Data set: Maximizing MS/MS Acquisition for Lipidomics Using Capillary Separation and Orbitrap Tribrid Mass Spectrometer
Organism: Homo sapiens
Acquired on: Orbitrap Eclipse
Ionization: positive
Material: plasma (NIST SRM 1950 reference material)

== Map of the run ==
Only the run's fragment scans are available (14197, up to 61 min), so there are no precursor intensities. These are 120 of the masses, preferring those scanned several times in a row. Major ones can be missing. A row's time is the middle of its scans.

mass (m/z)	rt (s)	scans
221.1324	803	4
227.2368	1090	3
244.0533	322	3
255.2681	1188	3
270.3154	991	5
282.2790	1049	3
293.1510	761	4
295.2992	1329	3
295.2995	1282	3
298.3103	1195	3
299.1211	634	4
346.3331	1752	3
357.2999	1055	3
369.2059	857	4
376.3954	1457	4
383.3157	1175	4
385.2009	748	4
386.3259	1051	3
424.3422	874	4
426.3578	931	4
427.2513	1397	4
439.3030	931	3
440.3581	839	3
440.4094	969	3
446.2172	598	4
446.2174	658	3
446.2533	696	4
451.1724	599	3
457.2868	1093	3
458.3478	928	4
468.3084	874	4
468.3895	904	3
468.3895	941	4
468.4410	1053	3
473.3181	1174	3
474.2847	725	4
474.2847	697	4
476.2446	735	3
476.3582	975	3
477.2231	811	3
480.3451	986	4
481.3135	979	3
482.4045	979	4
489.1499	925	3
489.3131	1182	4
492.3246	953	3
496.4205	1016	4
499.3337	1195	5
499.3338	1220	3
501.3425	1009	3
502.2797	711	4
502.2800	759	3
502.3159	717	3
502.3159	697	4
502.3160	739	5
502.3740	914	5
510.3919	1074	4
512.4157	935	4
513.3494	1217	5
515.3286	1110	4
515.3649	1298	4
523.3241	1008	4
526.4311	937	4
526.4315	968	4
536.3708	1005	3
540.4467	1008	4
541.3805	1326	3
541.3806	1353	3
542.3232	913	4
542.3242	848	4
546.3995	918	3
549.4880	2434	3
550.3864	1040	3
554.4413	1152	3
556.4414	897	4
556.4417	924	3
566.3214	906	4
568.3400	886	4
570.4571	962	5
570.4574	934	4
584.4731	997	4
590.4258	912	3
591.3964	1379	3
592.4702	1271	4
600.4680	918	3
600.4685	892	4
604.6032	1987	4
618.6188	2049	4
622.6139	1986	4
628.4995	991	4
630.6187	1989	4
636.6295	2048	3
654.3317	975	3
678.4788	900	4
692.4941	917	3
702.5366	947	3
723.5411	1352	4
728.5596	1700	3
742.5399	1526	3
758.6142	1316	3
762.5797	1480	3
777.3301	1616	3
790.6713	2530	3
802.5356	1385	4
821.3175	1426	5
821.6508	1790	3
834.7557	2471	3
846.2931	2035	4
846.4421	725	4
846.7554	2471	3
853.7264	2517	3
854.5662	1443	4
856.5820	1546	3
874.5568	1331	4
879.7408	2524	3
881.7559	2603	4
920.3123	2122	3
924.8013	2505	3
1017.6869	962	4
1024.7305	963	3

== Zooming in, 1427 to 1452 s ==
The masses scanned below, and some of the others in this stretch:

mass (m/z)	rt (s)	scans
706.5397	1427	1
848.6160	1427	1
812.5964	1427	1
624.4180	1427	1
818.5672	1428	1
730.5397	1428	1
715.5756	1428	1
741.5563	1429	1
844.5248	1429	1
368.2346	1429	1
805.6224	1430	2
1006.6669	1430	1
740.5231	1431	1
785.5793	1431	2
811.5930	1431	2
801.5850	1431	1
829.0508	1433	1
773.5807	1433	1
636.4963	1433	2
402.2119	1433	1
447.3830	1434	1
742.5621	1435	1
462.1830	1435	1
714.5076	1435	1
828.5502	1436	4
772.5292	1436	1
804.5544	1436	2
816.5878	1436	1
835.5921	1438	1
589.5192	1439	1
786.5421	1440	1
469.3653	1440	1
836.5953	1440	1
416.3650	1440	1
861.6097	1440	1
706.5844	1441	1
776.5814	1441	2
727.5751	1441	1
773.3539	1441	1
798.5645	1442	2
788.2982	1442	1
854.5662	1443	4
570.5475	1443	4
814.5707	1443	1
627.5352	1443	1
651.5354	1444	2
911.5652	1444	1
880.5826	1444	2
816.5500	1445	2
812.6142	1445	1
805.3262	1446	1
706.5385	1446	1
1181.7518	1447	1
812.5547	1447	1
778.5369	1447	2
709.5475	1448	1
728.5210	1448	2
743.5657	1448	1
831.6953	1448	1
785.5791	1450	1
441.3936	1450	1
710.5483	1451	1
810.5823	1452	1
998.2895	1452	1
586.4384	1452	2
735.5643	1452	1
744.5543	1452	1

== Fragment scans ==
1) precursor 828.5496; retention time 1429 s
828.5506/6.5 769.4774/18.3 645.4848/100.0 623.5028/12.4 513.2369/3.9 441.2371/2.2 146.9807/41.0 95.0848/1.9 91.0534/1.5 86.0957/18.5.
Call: C46H80NNaO8P+; most likely C46H80NO8P as [M+Na]+. No structure assigned.
Assigned peaks: m/z 828.5506 C46H80NNaO8P+ precursor | m/z 769.4774 C43H71NaO8P+ | m/z 623.5028 C41H67O4+ | m/z 146.9807 C2H5NaO4P+ | m/z 86.0957 C5H12N+

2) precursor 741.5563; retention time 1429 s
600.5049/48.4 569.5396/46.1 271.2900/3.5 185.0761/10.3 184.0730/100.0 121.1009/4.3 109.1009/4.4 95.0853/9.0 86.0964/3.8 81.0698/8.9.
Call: Tentative formulas, best first: C41H78N2O7P+ 0.14. Small ions: 95.0853 C7H11+, 81.0698 C6H9+.

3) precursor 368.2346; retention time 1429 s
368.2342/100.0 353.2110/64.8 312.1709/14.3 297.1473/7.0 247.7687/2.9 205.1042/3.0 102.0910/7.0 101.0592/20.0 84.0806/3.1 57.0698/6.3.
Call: Tentative formulas, best first: C20H35NO3P+ 0.13. Neutral losses: C4H8 to 312.1709. Small ions: 102.0910 C5H12NO+, 101.0592 C5H9O2+, 57.0698 C4H9+.

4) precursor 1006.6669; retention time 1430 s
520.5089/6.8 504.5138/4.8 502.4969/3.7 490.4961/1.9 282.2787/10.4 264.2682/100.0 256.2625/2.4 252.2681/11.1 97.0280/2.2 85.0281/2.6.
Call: C52H96NO17+; most likely C52H97NO18 as [M+H-H2O]+. No structure assigned.
Assigned peaks: m/z 504.5138 C34H66NO+ | m/z 282.2787 C18H36NO+ | m/z 264.2682 C18H34N+ | m/z 252.2681 C17H34N+
Chance of each structure for C52H97NO18 [M+H-H2O]+: CCCCCCCCCCCCCC=CC(O)C(COC1OC(CO)C(OC2OC(CO)C(OC3OC(CO)C(O)C(O)C3O)C(O)C2O)C(O)C1O)NC(=O)CCCCCCCCCCCCCCC (0.24) | iGb3Cer d18:1/16:0, CCCCCCCCCCCCCC=CC(O)C(COC1OC(CO)C(OC2OC(CO)C(O)C(OC3OC(CO)C(O)C(O)C3O)C2O)C(O)C1O)NC(=O)CCCCCCCCCCCCCCC (0.06) | CCCCCCCCCCCCCC=CC(O)C(COC1OC(COC2OC(COC3OC(CO)C(O)C(O)C3O)C(O)C(O)C2O)C(O)C(O)C1O)NC(=O)CCCCCCCCCCCCCCC (0.04) | not listed (0.66)

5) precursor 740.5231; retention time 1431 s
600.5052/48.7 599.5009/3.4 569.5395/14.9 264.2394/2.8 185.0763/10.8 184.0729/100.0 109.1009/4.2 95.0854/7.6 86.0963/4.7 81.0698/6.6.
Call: The ion is C41H75NO8P+.
Assigned peaks: m/z 184.0729 C5H15NO4P+ | m/z 109.1009 C8H13+ | m/z 95.0854 C7H11+ | m/z 86.0963 C5H12N+ | m/z 81.0698 C6H9+

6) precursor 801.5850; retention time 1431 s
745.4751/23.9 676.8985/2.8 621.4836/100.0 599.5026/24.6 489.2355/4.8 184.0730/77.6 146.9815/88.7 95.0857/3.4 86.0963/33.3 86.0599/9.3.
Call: Tentatively the lipid PC 36:3;O (C44H82NO9P, [M+H]+). What was isolated is the M+1 isotope of that ion.

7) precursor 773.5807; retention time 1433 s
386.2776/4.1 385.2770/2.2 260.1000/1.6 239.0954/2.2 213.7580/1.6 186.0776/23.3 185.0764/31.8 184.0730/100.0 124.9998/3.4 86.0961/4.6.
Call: Tentatively the lipid PC 34:3 (C42H78NO8P, [M+NH4]+). This scan alone may not settle the call.
Assigned peaks: m/z 184.0730 C5H15NO4P+ | m/z 86.0961 C5H12N+

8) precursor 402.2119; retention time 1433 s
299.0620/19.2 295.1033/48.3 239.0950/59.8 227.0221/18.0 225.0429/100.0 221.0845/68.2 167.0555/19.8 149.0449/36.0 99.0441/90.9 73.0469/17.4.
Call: Reads as siloxane background ion.

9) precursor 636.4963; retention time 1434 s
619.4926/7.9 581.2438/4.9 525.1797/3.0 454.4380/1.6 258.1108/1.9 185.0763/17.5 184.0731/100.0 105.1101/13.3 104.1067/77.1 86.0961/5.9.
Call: Tentatively the lipid LPC 26:0 (C34H70NO7P, [M+H]+).
Assigned peaks: m/z 184.0731 C5H15NO4P+ | m/z 104.1067 C5H14NO+ | m/z 86.0961 C5H12N+

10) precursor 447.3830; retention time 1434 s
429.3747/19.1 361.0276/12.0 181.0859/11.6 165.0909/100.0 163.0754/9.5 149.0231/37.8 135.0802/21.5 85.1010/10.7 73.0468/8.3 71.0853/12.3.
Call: C29H51O3+; most likely C29H50O3 as [M+H]+. No structure assigned.
Assigned peaks: m/z 181.0859 C10H13O3+ | m/z 165.0909 C10H13O2+ | m/z 163.0754 C10H11O2+ | m/z 135.0802 C9H11O+ | m/z 85.1010 C6H13+ | m/z 71.0853 C5H11+
Chance of each structure for C29H50O3 [M+H]+: Tocopherylquinone, CC1=C(C)C(=O)C(CCC(C)(O)CCCC(C)CCCC(C)CCCC(C)C)=C(C)C1=O (0.11) | Cc1c(O)c(C)c2c(c1CO)OC(C)(CCCC(C)CCCC(C)CCCC(C)C)CC2 (0.09) | CC1=C(C)C2(O)OC(C)(CCCC(C)CCCC(C)CCCC(C)C)CCC2=C(C)C1=O (0.06) | CC1=C(C)C2=C(CCC(C)(CCCC(C)CCCC(C)CCCC(C)C)O2)C(C)(O)C1=O (0.04) | Cc1c(C)c2c(c(C)c1OO)CCC(C)(CCCC(C)CCCC(C)CCCC(C)C)O2 (0.04) | not listed (0.66)

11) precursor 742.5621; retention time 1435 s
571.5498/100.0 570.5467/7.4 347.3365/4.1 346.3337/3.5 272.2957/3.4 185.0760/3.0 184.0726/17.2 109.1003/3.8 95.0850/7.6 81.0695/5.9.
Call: Small ions: 95.0850 C7H11+, 81.0695 C6H9+.

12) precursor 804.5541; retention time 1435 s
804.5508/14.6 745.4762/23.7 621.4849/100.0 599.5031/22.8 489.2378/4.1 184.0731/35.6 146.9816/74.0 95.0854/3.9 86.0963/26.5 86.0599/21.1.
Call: C44H80NNaO8P+; most likely C44H80NO8P as [M+Na]+. No structure assigned. Class: Glycerophospholipids.
Assigned peaks: m/z 804.5508 C44H80NNaO8P+ precursor | m/z 745.4762 C41H71NaO8P+ | m/z 599.5031 C39H67O4+ | m/z 489.2378 C25H39NaO6P+ | m/z 146.9816 C2H5NaO4P+ | m/z 86.0963 C5H12N+ | m/z 86.0599 C4H8NO+

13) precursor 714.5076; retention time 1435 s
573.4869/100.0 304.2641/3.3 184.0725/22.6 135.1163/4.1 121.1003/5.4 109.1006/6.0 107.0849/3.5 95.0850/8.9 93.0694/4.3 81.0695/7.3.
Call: The ion is C39H73NO8P+.
Assigned peaks: m/z 573.4869 C37H65O4+ | m/z 184.0725 C5H15NO4P+ | m/z 135.1163 C10H15+ | m/z 121.1003 C9H13+ | m/z 109.1006 C8H13+ | m/z 95.0850 C7H11+ | m/z 93.0694 C7H9+ | m/z 81.0695 C6H9+

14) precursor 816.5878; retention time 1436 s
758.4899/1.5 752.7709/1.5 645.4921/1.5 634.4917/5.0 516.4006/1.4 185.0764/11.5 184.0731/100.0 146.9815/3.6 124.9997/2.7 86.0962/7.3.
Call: Best ion formula, uncertain: C46H84NNaO7P+.
Assigned peaks: m/z 86.0962 C5H12N+

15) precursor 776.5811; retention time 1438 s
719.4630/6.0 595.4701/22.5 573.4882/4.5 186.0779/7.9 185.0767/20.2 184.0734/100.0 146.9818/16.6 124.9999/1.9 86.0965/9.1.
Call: Best ion formula, uncertain: C42H83NO9P+.
Assigned peaks: m/z 184.0734 C5H15NO4P+ | m/z 86.0965 C5H12N+

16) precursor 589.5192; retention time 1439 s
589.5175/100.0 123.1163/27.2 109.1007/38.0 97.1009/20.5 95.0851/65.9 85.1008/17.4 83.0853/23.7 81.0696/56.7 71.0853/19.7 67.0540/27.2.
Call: C38H69O4+; most likely C38H70O5 as [M+H-H2O]+. No structure assigned. Class: Glycerolipids.
Assigned peaks: m/z 589.5175 C38H69O4+ precursor | m/z 123.1163 C9H15+ | m/z 109.1007 C8H13+ | m/z 97.1009 C7H13+ | m/z 95.0851 C7H11+ | m/z 85.1008 C6H13+ | m/z 83.0853 C6H11+ | m/z 81.0696 C6H9+ | m/z 71.0853 C5H11+ | m/z 67.0540 C5H7+

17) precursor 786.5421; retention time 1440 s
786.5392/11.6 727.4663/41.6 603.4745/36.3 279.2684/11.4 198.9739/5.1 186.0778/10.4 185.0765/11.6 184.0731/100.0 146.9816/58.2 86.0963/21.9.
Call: Best ion formula, uncertain: C44H78NNaO7P+.
Assigned peaks: m/z 786.5392 C44H78NNaO7P+ precursor | m/z 727.4663 C41H69NaO7P+ | m/z 279.2684 C19H35O+ | m/z 146.9816 C2H5NaO4P+ | m/z 86.0963 C5H12N+

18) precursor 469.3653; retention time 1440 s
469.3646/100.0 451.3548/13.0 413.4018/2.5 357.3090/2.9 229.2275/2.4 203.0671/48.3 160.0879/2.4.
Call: Best ion formula, uncertain: C29H50NaO3+. Another ion of the same compound would help confirm this.
Assigned peaks: m/z 469.3646 C29H50NaO3+ precursor | m/z 451.3548 C29H48NaO2+ | m/z 203.0671 C10H12NaO3+

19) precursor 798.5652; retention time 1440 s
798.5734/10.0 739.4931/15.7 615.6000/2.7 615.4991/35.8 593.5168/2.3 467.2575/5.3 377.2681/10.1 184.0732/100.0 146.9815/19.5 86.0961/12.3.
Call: Best ion formula, uncertain: C42H82NNaO9P+. Another ion of the same compound would help confirm this.
Assigned peaks: m/z 377.2681 C23H37O4+ | m/z 146.9815 C2H5NaO4P+ | m/z 86.0961 C5H12N+

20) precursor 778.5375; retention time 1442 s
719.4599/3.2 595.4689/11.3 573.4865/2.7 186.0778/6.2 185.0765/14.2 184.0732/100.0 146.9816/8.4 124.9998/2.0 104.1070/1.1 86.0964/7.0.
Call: Lipid PC 36:6 (C44H76NO8P, [M+H]+); chains and positions are not fixed.
Assigned peaks: m/z 184.0732 C5H15NO4P+ | m/z 86.0964 C5H12N+

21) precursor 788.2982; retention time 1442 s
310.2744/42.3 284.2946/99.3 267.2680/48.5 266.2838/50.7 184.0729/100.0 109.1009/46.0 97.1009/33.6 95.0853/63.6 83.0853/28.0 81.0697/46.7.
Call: Small ions: 109.1009 C8H13+, 97.1009 C7H13+, 95.0853 C7H11+, 83.0853 C6H11+, 81.0697 C6H9+.

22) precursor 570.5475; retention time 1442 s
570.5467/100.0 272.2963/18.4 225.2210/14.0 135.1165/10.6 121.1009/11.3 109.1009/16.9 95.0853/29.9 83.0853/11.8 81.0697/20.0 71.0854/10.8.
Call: Small ions: 135.1165 C10H15+, 121.1009 C9H13+, 109.1009 C8H13+, 95.0853 C7H11+, 83.0853 C6H11+, 81.0697 C6H9+, 71.0854 C5H11+.

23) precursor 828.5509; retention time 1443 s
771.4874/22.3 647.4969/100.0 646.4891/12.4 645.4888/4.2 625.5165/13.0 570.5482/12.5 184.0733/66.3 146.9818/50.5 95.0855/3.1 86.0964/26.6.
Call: Best ion formula, uncertain: C46H80NNaO8P+.
Assigned peaks: m/z 146.9818 C2H5NaO4P+ | m/z 86.0964 C5H12N+

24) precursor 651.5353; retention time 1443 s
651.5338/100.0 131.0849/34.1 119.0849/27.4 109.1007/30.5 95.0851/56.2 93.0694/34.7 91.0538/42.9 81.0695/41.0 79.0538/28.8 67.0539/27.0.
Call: C43H71O4+; most likely C43H72O5 as [M+H-H2O]+. No structure assigned. Class: Glycerolipids.
Assigned peaks: m/z 651.5338 C43H71O4+ precursor | m/z 131.0849 C10H11+ | m/z 119.0849 C9H11+ | m/z 109.1007 C8H13+ | m/z 95.0851 C7H11+ | m/z 93.0694 C7H9+ | m/z 91.0538 C7H7+ | m/z 81.0695 C6H9+ | m/z 79.0538 C6H7+ | m/z 67.0539 C5H7+

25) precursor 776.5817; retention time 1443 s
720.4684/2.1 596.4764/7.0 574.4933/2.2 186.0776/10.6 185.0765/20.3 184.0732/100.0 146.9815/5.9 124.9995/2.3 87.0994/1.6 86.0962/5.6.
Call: Probably PC 34:1;O, C42H82NO9P, as [M+H]+.
Assigned peaks: m/z 184.0732 C5H15NO4P+ | m/z 86.0962 C5H12N+

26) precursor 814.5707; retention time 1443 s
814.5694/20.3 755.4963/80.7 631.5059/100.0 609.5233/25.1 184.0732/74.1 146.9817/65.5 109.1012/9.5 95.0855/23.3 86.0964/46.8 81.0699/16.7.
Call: Probably PC O-38:6, C46H82NO7P, as [M+Na]+.
Assigned peaks: m/z 814.5694 C46H82NNaO7P+ precursor | m/z 755.4963 C43H73NaO7P+ | m/z 609.5233 C41H69O3+ | m/z 146.9817 C2H5NaO4P+ | m/z 109.1012 C8H13+ | m/z 95.0855 C7H11+ | m/z 86.0964 C5H12N+ | m/z 81.0699 C6H9+

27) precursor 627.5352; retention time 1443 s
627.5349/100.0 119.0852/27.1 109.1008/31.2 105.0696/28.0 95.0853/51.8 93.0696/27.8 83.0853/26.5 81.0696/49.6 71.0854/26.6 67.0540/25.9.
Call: C41H71O4+; most likely C41H72O5 as [M+H-H2O]+. No structure assigned. Class: Glycerolipids. This scan alone may not settle the call.
Assigned peaks: m/z 627.5349 C41H71O4+ precursor | m/z 119.0852 C9H11+ | m/z 109.1008 C8H13+ | m/z 105.0696 C8H9+ | m/z 95.0853 C7H11+ | m/z 93.0696 C7H9+ | m/z 83.0853 C6H11+ | m/z 81.0696 C6H9+ | m/z 71.0854 C5H11+ | m/z 67.0540 C5H7+

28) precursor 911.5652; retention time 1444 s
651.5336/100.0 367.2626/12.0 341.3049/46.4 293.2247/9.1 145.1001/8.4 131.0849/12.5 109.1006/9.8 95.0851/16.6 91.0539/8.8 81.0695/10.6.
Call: Lipid PI 40:6 (C49H83O13P, [M+H]+); chains and positions are not fixed.
Assigned peaks: m/z 651.5336 C43H71O4+ | m/z 367.2626 C25H35O2+ | m/z 341.3049 C21H41O3+ | m/z 293.2247 C22H29+ | m/z 145.1001 C11H13+ | m/z 131.0849 C10H11+ | m/z 109.1006 C8H13+ | m/z 95.0851 C7H11+ | m/z 91.0539 C7H7+ | m/z 81.0695 C6H9+

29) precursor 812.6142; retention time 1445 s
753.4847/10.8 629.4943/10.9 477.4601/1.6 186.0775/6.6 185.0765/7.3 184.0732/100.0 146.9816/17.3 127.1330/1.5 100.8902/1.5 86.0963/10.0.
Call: Probably PC 38:3, C46H86NO8P, as [M+H]+.
Assigned peaks: m/z 184.0732 C5H15NO4P+ | m/z 86.0963 C5H12N+

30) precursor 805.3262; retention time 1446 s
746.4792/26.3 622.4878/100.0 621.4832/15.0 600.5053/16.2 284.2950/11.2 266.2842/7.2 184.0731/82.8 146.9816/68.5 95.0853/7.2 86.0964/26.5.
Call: Small ions: 95.0853 C7H11+, 86.0964 C5H12N+.

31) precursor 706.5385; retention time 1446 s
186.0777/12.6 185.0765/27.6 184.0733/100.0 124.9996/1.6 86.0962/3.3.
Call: Fragments are those of a phosphatidylcholine. Mass fits PC 30:0, C38H76NO8P, as [M+H]+. Sum composition; the individual chains are not resolved.
Assigned peaks: m/z 184.0733 C5H15NO4P+

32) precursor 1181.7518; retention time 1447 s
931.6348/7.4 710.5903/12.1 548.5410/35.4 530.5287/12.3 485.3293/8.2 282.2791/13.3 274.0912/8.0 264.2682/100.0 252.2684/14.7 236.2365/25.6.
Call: C59H109N2O21+; most likely C59H108N2O21 as [M+H]+. No structure assigned.
Assigned peaks: m/z 931.6348 C50H91O15+ | m/z 710.5903 C42H80NO7+ | m/z 485.3293 C23H49O10+ | m/z 282.2791 C18H36NO+ | m/z 274.0912 C11H16NO7+ | m/z 264.2682 C18H34N+ | m/z 252.2684 C17H34N+ | m/z 236.2365 C16H30N+
Chance of each structure for C59H108N2O21 [M+H]+: GM3 d18:1/18:0, CCCCCCCCCCCCCC=CC(O)C(COC1OC(CO)C(OC2OC(CO)C(O)C(OC3(C(=O)O)CC(O)C(NC(C)=O)C(C(O)C(O)CO)O3)C2O)C(O)C1O)NC(=O)CCCCCCCCCCCCCCCCC (0.50) | CCCCCCCCCCCCCC=CC(O)C(COC1OC(CO)C(OC2OC(COC3(C(=O)O)CC(O)C(NC(C)=O)C(C(O)C(O)CO)O3)C(O)C(O)C2O)C(O)C1O)NC(=O)CCCCCCCCCCCCCCCCC (0.09) | CCCCCCCCCCCCCC=CC(O)C(COC1OC(CO)C(OC2OC(CO)C(O)C(OC3C(C(=O)O)OC(C(O)C(O)CO)C(NC(C)=O)C3O)C2O)C(O)C1O)NC(=O)CCCCCCCCCCCCCCCCC (0.08) | not listed (0.33)

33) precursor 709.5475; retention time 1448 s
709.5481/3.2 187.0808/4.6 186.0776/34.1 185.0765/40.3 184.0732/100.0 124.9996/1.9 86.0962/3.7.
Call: Tentative formulas, best first: C37H78N2O8P+ 0.13.

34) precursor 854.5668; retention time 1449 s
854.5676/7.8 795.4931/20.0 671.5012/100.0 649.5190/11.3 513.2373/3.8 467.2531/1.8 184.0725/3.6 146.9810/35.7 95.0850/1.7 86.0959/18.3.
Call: C48H82NNaO8P+; most likely C48H82NO8P as [M+Na]+. No structure assigned. Class: Glycerophospholipids.
Assigned peaks: m/z 854.5676 C48H82NNaO8P+ precursor | m/z 795.4931 C45H73NaO8P+ | m/z 649.5190 C43H69O4+ | m/z 146.9810 C2H5NaO4P+ | m/z 86.0959 C5H12N+

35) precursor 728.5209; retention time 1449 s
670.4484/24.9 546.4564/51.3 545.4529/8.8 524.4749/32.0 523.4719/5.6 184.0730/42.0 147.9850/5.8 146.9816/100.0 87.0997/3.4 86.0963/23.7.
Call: Appears at about the same time as scan 31, and together they fit one molecule, C38H76NO8P, as [M+H]+ there and [M+Na]+ here. The ion is then C38H76NNaO8P+.
Assigned peaks: m/z 523.4719 C33H63O4+ | m/z 146.9816 C2H5NaO4P+ | m/z 86.0963 C5H12N+

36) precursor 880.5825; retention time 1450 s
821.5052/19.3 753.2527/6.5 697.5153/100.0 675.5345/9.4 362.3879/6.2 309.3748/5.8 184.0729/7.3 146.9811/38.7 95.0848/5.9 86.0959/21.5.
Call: Probably PC 42:8, C50H84NO8P, as [M+Na]+.
Assigned peaks: m/z 821.5052 C47H75NaO8P+ | m/z 675.5345 C45H71O4+ | m/z 146.9811 C2H5NaO4P+ | m/z 95.0848 C7H11+ | m/z 86.0959 C5H12N+

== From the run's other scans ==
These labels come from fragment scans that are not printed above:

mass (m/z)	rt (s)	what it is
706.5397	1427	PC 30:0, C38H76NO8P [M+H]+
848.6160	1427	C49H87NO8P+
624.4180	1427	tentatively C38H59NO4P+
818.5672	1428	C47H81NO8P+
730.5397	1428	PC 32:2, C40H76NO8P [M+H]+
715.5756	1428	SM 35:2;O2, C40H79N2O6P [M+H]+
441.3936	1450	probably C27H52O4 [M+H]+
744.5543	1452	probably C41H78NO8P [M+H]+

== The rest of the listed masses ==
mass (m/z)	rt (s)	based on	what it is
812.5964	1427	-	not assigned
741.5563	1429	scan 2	not assigned
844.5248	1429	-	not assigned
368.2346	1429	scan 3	not assigned
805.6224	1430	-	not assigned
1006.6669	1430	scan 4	probably C52H97NO18 [M+H-H2O]+
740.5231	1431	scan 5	C41H75NO8P+
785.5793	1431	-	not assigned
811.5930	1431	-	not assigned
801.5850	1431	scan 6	perhaps an isotope peak of C44H83NO9P+
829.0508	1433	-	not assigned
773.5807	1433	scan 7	tentatively PC 34:3, C42H78NO8P [M+NH4]+
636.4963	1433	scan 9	tentatively LPC 26:0, C34H70NO7P [M+H]+
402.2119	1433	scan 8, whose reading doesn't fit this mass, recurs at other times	not assigned (perhaps background, or a peak's tail)
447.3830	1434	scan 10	probably C29H50O3 [M+H]+
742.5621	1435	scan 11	not assigned
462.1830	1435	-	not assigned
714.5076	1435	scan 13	C39H73NO8P+
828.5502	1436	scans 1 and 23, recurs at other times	probably C46H80NO8P [M+Na]+ (perhaps background, or a peak's tail)
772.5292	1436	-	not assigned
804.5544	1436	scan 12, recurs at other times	probably C44H80NO8P [M+Na]+ (perhaps background, or a peak's tail)
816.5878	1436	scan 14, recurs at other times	tentatively C46H84NNaO7P+ (perhaps background, or a peak's tail)
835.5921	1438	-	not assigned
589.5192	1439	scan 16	probably C38H70O5 [M+H-H2O]+
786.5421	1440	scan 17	tentatively C44H78NNaO7P+
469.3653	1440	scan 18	tentatively C29H50NaO3+
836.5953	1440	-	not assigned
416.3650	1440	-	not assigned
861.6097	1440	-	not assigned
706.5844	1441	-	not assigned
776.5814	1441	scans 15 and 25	likely PC 34:1;O, C42H82NO9P [M+H]+
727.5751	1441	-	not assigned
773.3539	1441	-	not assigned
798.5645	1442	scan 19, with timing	probably [M+Na]+ of the molecule that gives 776.5814 (likely PC 34:1;O)
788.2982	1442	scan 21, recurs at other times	not assigned (perhaps background, or a peak's tail)
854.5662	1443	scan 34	probably C48H82NO8P [M+Na]+
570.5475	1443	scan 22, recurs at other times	not assigned (perhaps background, or a peak's tail)
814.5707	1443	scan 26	likely PC O-38:6, C46H82NO7P [M+Na]+
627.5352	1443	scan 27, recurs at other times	probably C41H72O5 [M+H-H2O]+ (perhaps background, or a peak's tail)
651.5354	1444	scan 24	probably C43H72O5 [M+H-H2O]+
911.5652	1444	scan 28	PI 40:6, C49H83O13P [M+H]+
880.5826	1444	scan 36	likely PC 42:8, C50H84NO8P [M+Na]+
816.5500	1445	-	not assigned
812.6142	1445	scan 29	likely PC 38:3, C46H86NO8P [M+H]+
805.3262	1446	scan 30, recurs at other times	not assigned (perhaps background, or a peak's tail)
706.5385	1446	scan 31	PC 30:0, C38H76NO8P [M+H]+
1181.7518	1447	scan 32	probably C59H108N2O21 [M+H]+
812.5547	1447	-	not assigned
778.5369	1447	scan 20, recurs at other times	PC 36:6, C44H76NO8P [M+H]+ (perhaps background, or a peak's tail)
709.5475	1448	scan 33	not assigned
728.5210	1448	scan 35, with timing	probably [M+Na]+ of the molecule that gives 706.5385 (PC 30:0)
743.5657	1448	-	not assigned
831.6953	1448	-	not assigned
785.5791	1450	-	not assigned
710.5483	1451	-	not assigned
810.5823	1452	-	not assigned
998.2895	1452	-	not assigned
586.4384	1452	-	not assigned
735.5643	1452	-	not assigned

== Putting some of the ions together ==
- At 1441 s, 2 masses probably come from one molecule, likely PC 34:1;O (C42H82NO9P): 776.5814 [M+H]+ and 798.5645 [M+Na]+.
- At 1446 s, 2 masses probably come from one molecule, PC 30:0 (C38H76NO8P): 706.5385 [M+H]+ and 728.5210 [M+Na]+.